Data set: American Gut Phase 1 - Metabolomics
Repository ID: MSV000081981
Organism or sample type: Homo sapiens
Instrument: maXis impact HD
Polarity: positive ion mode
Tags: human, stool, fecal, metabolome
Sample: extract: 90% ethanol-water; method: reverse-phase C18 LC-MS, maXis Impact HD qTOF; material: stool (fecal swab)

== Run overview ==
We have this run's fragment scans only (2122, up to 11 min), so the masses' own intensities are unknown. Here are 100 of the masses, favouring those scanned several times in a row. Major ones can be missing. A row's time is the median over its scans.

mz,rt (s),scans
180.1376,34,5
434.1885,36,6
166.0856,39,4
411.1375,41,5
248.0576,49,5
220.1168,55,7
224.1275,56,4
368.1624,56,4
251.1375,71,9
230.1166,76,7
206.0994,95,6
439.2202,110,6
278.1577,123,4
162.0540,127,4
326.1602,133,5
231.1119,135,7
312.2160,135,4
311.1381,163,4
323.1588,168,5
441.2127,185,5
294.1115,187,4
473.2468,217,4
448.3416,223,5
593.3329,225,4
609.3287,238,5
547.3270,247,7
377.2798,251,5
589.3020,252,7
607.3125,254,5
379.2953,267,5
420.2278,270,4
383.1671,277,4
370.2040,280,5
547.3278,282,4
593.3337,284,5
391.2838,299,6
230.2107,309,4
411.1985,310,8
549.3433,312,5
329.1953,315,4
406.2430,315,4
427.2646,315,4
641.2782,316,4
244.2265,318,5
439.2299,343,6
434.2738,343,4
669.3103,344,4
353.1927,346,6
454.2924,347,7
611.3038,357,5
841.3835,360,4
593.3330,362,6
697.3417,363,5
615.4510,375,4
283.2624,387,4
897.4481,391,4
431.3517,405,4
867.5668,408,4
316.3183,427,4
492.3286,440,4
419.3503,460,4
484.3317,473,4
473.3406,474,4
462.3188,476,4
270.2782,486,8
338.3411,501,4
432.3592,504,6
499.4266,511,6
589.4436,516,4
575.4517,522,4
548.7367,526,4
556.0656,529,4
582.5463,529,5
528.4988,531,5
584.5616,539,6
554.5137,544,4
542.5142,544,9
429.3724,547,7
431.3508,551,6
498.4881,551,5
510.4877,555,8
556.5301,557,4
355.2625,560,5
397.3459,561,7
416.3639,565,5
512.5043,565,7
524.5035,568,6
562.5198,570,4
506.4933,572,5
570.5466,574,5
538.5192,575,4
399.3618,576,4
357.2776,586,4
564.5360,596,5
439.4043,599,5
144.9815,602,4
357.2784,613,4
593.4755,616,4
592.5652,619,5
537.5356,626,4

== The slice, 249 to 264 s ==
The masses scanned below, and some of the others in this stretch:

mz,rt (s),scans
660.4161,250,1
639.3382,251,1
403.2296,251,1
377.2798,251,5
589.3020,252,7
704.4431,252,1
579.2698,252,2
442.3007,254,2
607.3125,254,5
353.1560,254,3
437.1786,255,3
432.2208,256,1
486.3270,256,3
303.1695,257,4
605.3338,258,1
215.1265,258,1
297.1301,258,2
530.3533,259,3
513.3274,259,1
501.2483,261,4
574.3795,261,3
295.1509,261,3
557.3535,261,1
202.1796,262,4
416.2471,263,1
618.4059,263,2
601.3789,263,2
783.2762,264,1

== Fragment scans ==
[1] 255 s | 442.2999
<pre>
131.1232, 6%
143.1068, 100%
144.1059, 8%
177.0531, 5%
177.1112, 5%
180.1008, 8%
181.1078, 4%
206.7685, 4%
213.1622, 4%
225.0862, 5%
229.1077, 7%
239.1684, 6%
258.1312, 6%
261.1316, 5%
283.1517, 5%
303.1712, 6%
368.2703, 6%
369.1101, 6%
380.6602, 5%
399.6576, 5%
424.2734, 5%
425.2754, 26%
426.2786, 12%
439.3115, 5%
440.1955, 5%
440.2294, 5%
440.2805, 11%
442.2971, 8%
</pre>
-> Likely CCCCCC(=O)OCCOCCOCCOCCOCCOCCOCCO (C20H40O9, [M+NH4]+). Class: Fatty Acyls. This scan alone may not settle the call.
Peaks: m/z 442.2971 C20H44NO9+ (precursor) | m/z 425.2754 C20H41O9+ | m/z 229.1077 C11H17O5+ | m/z 213.1622 C16H21+ | m/z 181.1078 C7H17O5+ | m/z 180.1008 C10H14NO2+ | m/z 177.1112 C8H17O4+ from *CCOCCOCCOCCO | m/z 177.0531 C10H9O3+ | m/z 143.1068 C8H15O2+ from *CCOC(=O)CCCCC
Structure candidates for C20H40O9 [M+NH4]+, most likely first: CCCCCC(=O)OCCOCCOCCOCCOCCOCCOCCO: 70% | something else: 30%

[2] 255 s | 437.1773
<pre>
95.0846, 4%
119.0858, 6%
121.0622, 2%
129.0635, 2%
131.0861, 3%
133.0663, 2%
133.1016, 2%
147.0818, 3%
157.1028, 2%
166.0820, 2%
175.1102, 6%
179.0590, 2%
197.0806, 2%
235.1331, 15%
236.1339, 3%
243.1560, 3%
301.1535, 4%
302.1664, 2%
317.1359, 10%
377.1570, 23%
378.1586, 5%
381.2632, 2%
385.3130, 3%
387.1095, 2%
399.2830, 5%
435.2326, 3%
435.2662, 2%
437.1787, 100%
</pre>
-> Ion formula probably C20H30NaO9+.
Peaks: m/z 437.1787 C20H30NaO9+ (precursor) | m/z 377.1570 C18H26NaO7+ | m/z 243.1560 C11H24NaO4+ | m/z 235.1331 C14H19O3+ | m/z 197.0806 C10H13O4+ | m/z 133.1016 C10H13+ | m/z 131.0861 C10H11+ | m/z 121.0622 C6H10NaO+ | m/z 119.0858 C9H11+ | m/z 95.0846 C7H11+

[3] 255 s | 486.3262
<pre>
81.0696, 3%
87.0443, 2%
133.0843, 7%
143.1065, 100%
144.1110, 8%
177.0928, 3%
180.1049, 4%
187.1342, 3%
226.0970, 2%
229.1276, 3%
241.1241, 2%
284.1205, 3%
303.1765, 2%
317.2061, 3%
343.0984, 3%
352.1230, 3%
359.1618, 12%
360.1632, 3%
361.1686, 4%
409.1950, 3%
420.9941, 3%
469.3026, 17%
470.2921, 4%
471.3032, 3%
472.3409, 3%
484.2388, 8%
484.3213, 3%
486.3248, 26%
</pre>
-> Ion formula probably C22H48NO10+. This ion alone may not settle the call.
Peaks: m/z 486.3248 C22H48NO10+ (precursor) | m/z 470.2921 C21H44NO10+ | m/z 469.3026 C22H45O10+ | m/z 143.1065 C8H15O2+ | m/z 133.0843 C6H13O3+

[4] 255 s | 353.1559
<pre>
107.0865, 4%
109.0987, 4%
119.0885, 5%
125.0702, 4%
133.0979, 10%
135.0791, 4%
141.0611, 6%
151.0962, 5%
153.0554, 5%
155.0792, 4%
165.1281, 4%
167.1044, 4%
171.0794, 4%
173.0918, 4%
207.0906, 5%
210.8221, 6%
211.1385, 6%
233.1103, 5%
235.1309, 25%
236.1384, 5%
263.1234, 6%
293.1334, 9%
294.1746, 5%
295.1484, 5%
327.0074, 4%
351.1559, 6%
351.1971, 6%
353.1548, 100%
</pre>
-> Ion formula probably C16H26NaO7+. This scan alone may not settle the call.
Peaks: m/z 353.1548 C16H26NaO7+ (precursor) | m/z 295.1484 C14H24NaO5+ | m/z 293.1334 C14H22NaO5+ | m/z 263.1234 C13H20NaO4+ | m/z 173.0918 C10H14NaO+ | m/z 171.0794 C12H11O+ | m/z 167.1044 C8H16NaO2+ | m/z 165.1281 C11H17O+ | m/z 153.0554 C8H9O3+ | m/z 151.0962 C6H15O4+ | m/z 135.0791 C9H11O+ | m/z 107.0865 C8H11+

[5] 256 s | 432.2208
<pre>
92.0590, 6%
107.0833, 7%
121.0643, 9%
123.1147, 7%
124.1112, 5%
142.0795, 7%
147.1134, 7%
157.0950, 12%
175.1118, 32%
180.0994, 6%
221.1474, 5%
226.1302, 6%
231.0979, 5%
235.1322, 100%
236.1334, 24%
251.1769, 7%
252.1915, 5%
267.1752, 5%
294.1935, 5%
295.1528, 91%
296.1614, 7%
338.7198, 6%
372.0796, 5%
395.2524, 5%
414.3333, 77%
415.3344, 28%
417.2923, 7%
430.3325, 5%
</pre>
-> Ion formula probably C20H34NO9+. This scan alone may not settle the call.
Peaks: m/z 295.1528 C16H23O5+ | m/z 267.1752 C19H23O+ | m/z 251.1769 C19H23+ | m/z 235.1322 C14H19O3+ | m/z 175.1118 C12H15O+ | m/z 124.1112 C8H14N+ | m/z 121.0643 C8H9O+

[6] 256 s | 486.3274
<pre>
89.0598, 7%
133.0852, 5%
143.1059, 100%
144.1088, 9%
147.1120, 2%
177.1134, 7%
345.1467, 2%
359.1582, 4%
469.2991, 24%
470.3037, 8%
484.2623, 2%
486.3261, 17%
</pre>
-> C22H48NO10+; most likely C22H44O10 as [M+NH4]+. No structure assigned.
Peaks: m/z 486.3261 C22H48NO10+ (precursor) | m/z 469.2991 C22H45O10+ | m/z 143.1059 C8H15O2+ | m/z 133.0852 C6H13O3+ | m/z 89.0598 C4H9O2+
Structure candidates for C22H44O10 [M+NH4]+, most likely first: CCCCCC(=O)OCCOCCOCCOCCOCCOCCOCCOCCO: 45% | something else: 55%

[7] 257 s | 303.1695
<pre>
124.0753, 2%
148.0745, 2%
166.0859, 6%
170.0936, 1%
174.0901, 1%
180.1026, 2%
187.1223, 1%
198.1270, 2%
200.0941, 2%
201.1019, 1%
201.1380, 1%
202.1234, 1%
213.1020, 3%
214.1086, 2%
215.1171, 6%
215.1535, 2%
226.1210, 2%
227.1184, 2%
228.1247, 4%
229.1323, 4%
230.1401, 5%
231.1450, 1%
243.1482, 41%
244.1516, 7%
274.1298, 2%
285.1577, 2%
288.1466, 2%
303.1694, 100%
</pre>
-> Ion formula C17H23N2O3+; adduct and structure open. Class: Tetrapyrroles and derivatives. Possibly formed in the source.
Peaks: m/z 303.1694 C17H23N2O3+ (precursor) | m/z 285.1577 C17H21N2O2+ | m/z 243.1482 C15H19N2O+ | m/z 229.1323 C14H17N2O+ | m/z 227.1184 C14H15N2O+ | m/z 226.1210 C15H16NO+ | m/z 215.1535 C14H19N2+ | m/z 215.1171 C13H15N2O+ | m/z 213.1020 C13H13N2O+ | m/z 198.1270 C14H16N+ | m/z 180.1026 C10H14NO2+ | m/z 166.0859 C9H12NO2+ | m/z 148.0745 C9H10NO+ | m/z 124.0753 C7H10NO+

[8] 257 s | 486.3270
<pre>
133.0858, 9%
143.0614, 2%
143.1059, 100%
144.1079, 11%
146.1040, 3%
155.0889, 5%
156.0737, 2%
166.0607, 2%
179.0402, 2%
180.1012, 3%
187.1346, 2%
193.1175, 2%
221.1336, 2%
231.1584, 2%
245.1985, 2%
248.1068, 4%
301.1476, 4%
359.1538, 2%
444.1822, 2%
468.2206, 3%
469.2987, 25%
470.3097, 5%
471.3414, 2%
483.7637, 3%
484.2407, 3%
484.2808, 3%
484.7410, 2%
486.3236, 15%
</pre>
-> C22H48NO10+; most likely C22H44O10 as [M+NH4]+. No structure assigned.
Peaks: m/z 486.3236 C22H48NO10+ (precursor) | m/z 469.2987 C22H45O10+ | m/z 301.1476 C11H25O9+ | m/z 143.1059 C8H15O2+ | m/z 133.0858 C6H13O3+
Structure candidates for C22H44O10 [M+NH4]+, most likely first: CCCCCC(=O)OCCOCCOCCOCCOCCOCCOCCOCCO: 45% | something else: 55%

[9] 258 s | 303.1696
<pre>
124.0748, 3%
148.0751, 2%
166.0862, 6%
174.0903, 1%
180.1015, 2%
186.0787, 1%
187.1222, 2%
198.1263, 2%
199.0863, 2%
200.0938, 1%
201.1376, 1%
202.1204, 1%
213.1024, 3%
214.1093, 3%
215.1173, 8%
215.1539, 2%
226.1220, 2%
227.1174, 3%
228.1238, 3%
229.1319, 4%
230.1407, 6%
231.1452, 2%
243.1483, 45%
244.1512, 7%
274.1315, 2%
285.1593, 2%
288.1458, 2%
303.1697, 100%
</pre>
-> Ion formula C17H23N2O3+; adduct and structure open. Class: Tetrapyrroles and derivatives. Possibly formed in the source.
Peaks: m/z 303.1697 C17H23N2O3+ (precursor) | m/z 285.1593 C17H21N2O2+ | m/z 243.1483 C15H19N2O+ | m/z 229.1319 C14H17N2O+ | m/z 227.1174 C14H15N2O+ | m/z 226.1220 C15H16NO+ | m/z 215.1539 C14H19N2+ | m/z 215.1173 C13H15N2O+ | m/z 213.1024 C13H13N2O+ | m/z 166.0862 C9H12NO2+ | m/z 148.0751 C9H10NO+ | m/z 124.0748 C7H10NO+

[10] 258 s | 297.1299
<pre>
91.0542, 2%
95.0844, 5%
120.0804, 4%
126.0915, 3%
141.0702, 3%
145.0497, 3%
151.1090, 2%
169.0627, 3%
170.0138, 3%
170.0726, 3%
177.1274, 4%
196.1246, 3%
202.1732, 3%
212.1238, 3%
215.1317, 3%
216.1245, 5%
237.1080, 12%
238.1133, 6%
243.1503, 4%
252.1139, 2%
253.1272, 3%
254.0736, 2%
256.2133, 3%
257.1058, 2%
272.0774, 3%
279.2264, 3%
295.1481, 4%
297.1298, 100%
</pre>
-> Precursor loses C2H4O2 to 237.1080. Fragments with one fitting formula: 141.0702 C11H9+, 120.0804 C8H10N+, 91.0542 C7H7+.

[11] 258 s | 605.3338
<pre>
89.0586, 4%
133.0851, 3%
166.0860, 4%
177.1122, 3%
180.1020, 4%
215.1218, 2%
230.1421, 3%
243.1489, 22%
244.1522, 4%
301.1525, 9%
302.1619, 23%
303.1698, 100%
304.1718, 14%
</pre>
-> Ion formula probably C34H45N4O6+. This ion alone may not settle the call.
Peaks: m/z 303.1698 C17H23N2O3+ | m/z 301.1525 C17H21N2O3+ | m/z 243.1489 C15H19N2O+ | m/z 180.1020 C10H14NO2+

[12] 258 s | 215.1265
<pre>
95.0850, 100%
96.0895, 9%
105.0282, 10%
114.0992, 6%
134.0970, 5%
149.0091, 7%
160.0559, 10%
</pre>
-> C11H19O4+; most likely C11H18O4 as [M+H]+. No structure assigned. This scan alone may not settle the call.
Peaks: m/z 95.0850 C7H11+
Structure candidates for C11H18O4 [M+H]+, most likely first: [2-(acetyloxymethyl)cyclopentyl]methyl acetate, CC(=O)OCC1CCCC1COC(C)=O: 8% | [1-(acetyloxymethyl)cyclopentyl]methyl acetate, CC(=O)OCC1(COC(C)=O)CCCC1: 5% | [(1R,2R)-2-acetyloxycycloheptyl] acetate, CC(=O)OC1CCCCCC1OC(C)=O: 3% | something else: 84%

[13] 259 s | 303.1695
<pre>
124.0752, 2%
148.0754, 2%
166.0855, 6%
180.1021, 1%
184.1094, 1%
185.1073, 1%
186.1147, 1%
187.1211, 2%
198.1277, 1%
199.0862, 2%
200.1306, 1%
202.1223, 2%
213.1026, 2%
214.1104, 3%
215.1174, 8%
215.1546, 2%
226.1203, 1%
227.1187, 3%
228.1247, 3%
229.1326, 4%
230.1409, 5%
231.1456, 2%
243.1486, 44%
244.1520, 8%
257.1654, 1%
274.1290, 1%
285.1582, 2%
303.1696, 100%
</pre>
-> Ion formula C17H23N2O3+; adduct and structure open. Class: Tetrapyrroles and derivatives. Possibly formed in the source.
Peaks: m/z 303.1696 C17H23N2O3+ (precursor) | m/z 243.1486 C15H19N2O+ | m/z 229.1326 C14H17N2O+ | m/z 227.1187 C14H15N2O+ | m/z 215.1546 C14H19N2+ | m/z 215.1174 C13H15N2O+ | m/z 213.1026 C13H13N2O+ | m/z 199.0862 C12H11N2O+ | m/z 166.0855 C9H12NO2+ | m/z 148.0754 C9H10NO+ | m/z 124.0752 C7H10NO+

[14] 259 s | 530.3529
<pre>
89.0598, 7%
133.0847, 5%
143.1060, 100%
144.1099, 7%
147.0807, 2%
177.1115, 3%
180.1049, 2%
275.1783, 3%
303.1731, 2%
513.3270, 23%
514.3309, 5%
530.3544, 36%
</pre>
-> Likely CCCCCC(=O)OCCOCCOCCOCCOCCOCCOCCOCCOCCO (C24H48O11, [M+NH4]+). Class: Fatty Acyls.
Peaks: m/z 530.3544 C24H52NO11+ (precursor) | m/z 513.3270 C24H49O11+ | m/z 143.1060 C8H15O2+ from *CCOC(=O)CCCCC | m/z 133.0847 C6H13O3+ from *CCOCCOCCO | m/z 89.0598 C4H9O2+ from *CCOCCO
Structure candidates for C24H48O11 [M+NH4]+, most likely first: CCCCCC(=O)OCCOCCOCCOCCOCCOCCOCCOCCOCCO: 71% | something else: 29%

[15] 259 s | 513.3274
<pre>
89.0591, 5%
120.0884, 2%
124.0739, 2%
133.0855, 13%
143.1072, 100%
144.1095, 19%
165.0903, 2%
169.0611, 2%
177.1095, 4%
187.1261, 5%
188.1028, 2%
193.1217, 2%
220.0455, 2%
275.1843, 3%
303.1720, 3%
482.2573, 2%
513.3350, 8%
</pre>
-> Comes out with scan 14, and together they fit one molecule, C24H48O11, as [M+NH4]+ there and [M+H]+ here. [M+H]+ of C24H48O11; best candidate, uncertain: CCCCCC(=O)OCCOCCOCCOCCOCCOCCOCCOCCOCCO.
Peaks: m/z 143.1072 C8H15O2+ | m/z 133.0855 C6H13O3+ | m/z 89.0591 C4H9O2+
Structure candidates for C24H48O11 [M+H]+, most likely first: CCCCCC(=O)OCCOCCOCCOCCOCCOCCOCCOCCOCCO: 61% | something else: 39%

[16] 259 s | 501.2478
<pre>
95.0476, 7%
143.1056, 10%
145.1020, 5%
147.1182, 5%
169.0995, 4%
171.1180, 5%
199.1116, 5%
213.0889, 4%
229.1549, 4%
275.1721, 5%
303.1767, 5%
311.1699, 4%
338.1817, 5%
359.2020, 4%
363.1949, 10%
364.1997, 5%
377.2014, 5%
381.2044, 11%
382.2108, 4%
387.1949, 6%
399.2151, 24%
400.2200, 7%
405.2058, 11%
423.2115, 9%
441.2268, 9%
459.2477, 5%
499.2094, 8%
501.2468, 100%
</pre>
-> Ion formula probably C28H37O8+.
Peaks: m/z 501.2468 C28H37O8+ (precursor) | m/z 441.2268 C26H33O6+ | m/z 405.2058 C26H29O4+ | m/z 399.2151 C24H31O5+ | m/z 387.1949 C26H27O3+ | m/z 381.2044 C24H29O4+ | m/z 363.1949 C24H27O3+ | m/z 359.2020 C25H27O2+ | m/z 311.1699 C13H27O8+ | m/z 213.0889 C14H13O2+ | m/z 199.1116 C14H15O+ | m/z 169.0995 C13H13+ | m/z 145.1020 C11H13+ | m/z 143.1056 C8H15O2+ | m/z 95.0476 C6H7O+

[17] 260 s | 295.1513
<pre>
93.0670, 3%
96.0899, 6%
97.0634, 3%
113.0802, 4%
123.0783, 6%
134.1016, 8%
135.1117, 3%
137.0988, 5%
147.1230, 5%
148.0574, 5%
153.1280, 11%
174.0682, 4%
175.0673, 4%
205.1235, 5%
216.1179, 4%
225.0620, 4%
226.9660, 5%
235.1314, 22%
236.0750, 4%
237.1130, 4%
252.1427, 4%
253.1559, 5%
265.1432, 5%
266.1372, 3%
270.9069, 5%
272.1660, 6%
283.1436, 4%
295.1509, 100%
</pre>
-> Ion formula C14H24NaO5+; adduct and structure open. This scan alone may not settle the call.

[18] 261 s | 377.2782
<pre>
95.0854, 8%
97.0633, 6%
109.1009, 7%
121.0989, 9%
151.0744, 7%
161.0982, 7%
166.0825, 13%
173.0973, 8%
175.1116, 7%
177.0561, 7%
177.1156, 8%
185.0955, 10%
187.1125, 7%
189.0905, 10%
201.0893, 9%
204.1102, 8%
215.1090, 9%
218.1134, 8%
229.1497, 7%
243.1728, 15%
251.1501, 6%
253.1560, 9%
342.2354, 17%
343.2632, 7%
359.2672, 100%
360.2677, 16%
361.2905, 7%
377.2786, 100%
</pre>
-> Ion formula probably C22H37N2O3+. This scan alone may not settle the call.
Peaks: m/z 377.2786 C22H37N2O3+ (precursor) | m/z 359.2672 C22H35N2O2+ | m/z 243.1728 C17H23O+ | m/z 201.0893 C13H13O2+ | m/z 189.0905 C12H13O2+ | m/z 187.1125 C13H15O+ | m/z 185.0955 C13H13O+ | m/z 175.1116 C12H15O+ | m/z 151.0744 C9H11O2+ | m/z 109.1009 C8H13+ | m/z 97.0633 C6H9O+ | m/z 95.0854 C7H11+
Structure candidates for C22H36N2O3 [M+H]+, most likely first: CC(=NO)C1CCC2C3CCC4CC(=NO)CCC4(C)C3C(C)(O)CC12C: 14% | something else: 86%

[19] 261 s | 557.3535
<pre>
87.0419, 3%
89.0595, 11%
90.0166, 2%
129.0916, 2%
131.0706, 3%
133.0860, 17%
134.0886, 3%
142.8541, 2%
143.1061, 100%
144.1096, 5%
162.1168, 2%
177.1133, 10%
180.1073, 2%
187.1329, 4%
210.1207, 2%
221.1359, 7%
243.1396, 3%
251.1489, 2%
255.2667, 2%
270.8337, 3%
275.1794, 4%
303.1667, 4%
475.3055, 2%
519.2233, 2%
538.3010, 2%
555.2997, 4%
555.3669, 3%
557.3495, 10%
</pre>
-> Likely CCCCCC(=O)OCCOCCOCCOCCOCCOCCOCCOCCOCCOCCO (C26H52O12, [M+H]+). Class: Fatty Acyls.
Peaks: m/z 557.3495 C26H53O12+ (precursor) | m/z 221.1359 C10H21O5+ from *CCOCCOCCOCCOCCO | m/z 187.1329 C10H19O3+ from *CCOCCOC(=O)CCCCC | m/z 143.1061 C8H15O2+ from *CCOC(=O)CCCCC | m/z 133.0860 C6H13O3+ from *CCOCCOCCO | m/z 89.0595 C4H9O2+ from *CCOCCO
Structure candidates for C26H52O12 [M+H]+, most likely first: CCCCCC(=O)OCCOCCOCCOCCOCCOCCOCCOCCOCCOCCO: 72% | something else: 28%

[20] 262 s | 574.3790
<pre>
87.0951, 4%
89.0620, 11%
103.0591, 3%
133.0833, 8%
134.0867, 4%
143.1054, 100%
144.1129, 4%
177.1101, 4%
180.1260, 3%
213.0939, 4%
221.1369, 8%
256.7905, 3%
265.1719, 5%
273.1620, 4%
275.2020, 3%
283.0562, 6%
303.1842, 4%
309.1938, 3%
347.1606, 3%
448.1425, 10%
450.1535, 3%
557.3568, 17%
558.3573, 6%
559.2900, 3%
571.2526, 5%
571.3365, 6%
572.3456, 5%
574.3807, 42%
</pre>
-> Elutes with scan 19, and the two masses fit one molecule, C26H52O12, as [M+H]+ there and [M+NH4]+ here. The ion is then C26H56NO12+.
Peaks: m/z 574.3807 C26H56NO12+ (precursor) | m/z 221.1369 C10H21O5+ | m/z 177.1101 C8H17O4+ | m/z 143.1054 C8H15O2+

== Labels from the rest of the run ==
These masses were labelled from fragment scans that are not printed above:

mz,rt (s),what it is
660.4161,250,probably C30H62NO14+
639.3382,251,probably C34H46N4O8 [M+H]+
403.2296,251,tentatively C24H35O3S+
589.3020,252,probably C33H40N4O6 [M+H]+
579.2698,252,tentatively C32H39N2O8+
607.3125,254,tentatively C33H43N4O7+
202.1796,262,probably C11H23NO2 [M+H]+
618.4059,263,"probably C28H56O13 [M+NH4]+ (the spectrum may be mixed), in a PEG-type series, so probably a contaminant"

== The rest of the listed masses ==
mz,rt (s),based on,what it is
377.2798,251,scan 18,tentatively C22H37N2O3+
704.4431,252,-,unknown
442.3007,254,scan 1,"likely CCCCCC(=O)OCCOCCOCCOCCOCCOCCOCCO, C20H40O9 [M+NH4]+, usually a lab contaminant"
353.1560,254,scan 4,tentatively C16H26NaO7+
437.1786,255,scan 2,tentatively C20H30NaO9+
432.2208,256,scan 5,tentatively C20H34NO9+
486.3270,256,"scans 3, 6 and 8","probably C22H44O10 [M+NH4]+, in a PEG-type series, so probably a contaminant"
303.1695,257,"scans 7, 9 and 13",C17H23N2O3+
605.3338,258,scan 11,tentatively C34H45N4O6+
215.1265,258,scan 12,probably C11H18O4 [M+H]+
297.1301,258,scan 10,unknown
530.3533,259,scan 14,"likely CCCCCC(=O)OCCOCCOCCOCCOCCOCCOCCOCCOCCO, C24H48O11 [M+NH4]+, usually a lab contaminant"
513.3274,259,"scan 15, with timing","probably [M+H]+ of the molecule that gives 530.3533 (likely CCCCCC(=O)OCCOCCOCCOCCOCCOCCOCCOCCOCCO), usually a lab contaminant"
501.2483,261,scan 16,tentatively C28H37O8+
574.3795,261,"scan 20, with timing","probably [M+NH4]+ of the molecule that gives 557.3535 (likely CCCCCC(=O)OCCOCCOCCOCCOCCOCCOCCOCCOCCOCCO), usually a lab contaminant"
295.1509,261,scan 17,probably C14H24NaO5+
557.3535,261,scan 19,"likely CCCCCC(=O)OCCOCCOCCOCCOCCOCCOCCOCCOCCOCCO, C26H52O12 [M+H]+, usually a lab contaminant"
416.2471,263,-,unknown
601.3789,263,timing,"probably [M+H]+ of the molecule that gives 618.4059 (C28H56O13), in a PEG-type series, so probably a contaminant"
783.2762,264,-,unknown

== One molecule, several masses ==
- At 259 s, 2 masses probably come from one molecule, likely CCCCCC(=O)OCCOCCOCCOCCOCCOCCOCCOCCOCCO (C24H48O11), usually a lab contaminant: 530.3533 [M+NH4]+ and 513.3274 [M+H]+.
- At 261 s, 2 masses probably come from one molecule, likely CCCCCC(=O)OCCOCCOCCOCCOCCOCCOCCOCCOCCOCCO (C26H52O12), usually a lab contaminant: 557.3535 [M+H]+ and 574.3795 [M+NH4]+.
- At 263 s, 2 masses probably come from one molecule, C28H56O13, in a PEG-type series, so probably a contaminant: 618.4059 [M+NH4]+ and 601.3789 [M+H]+.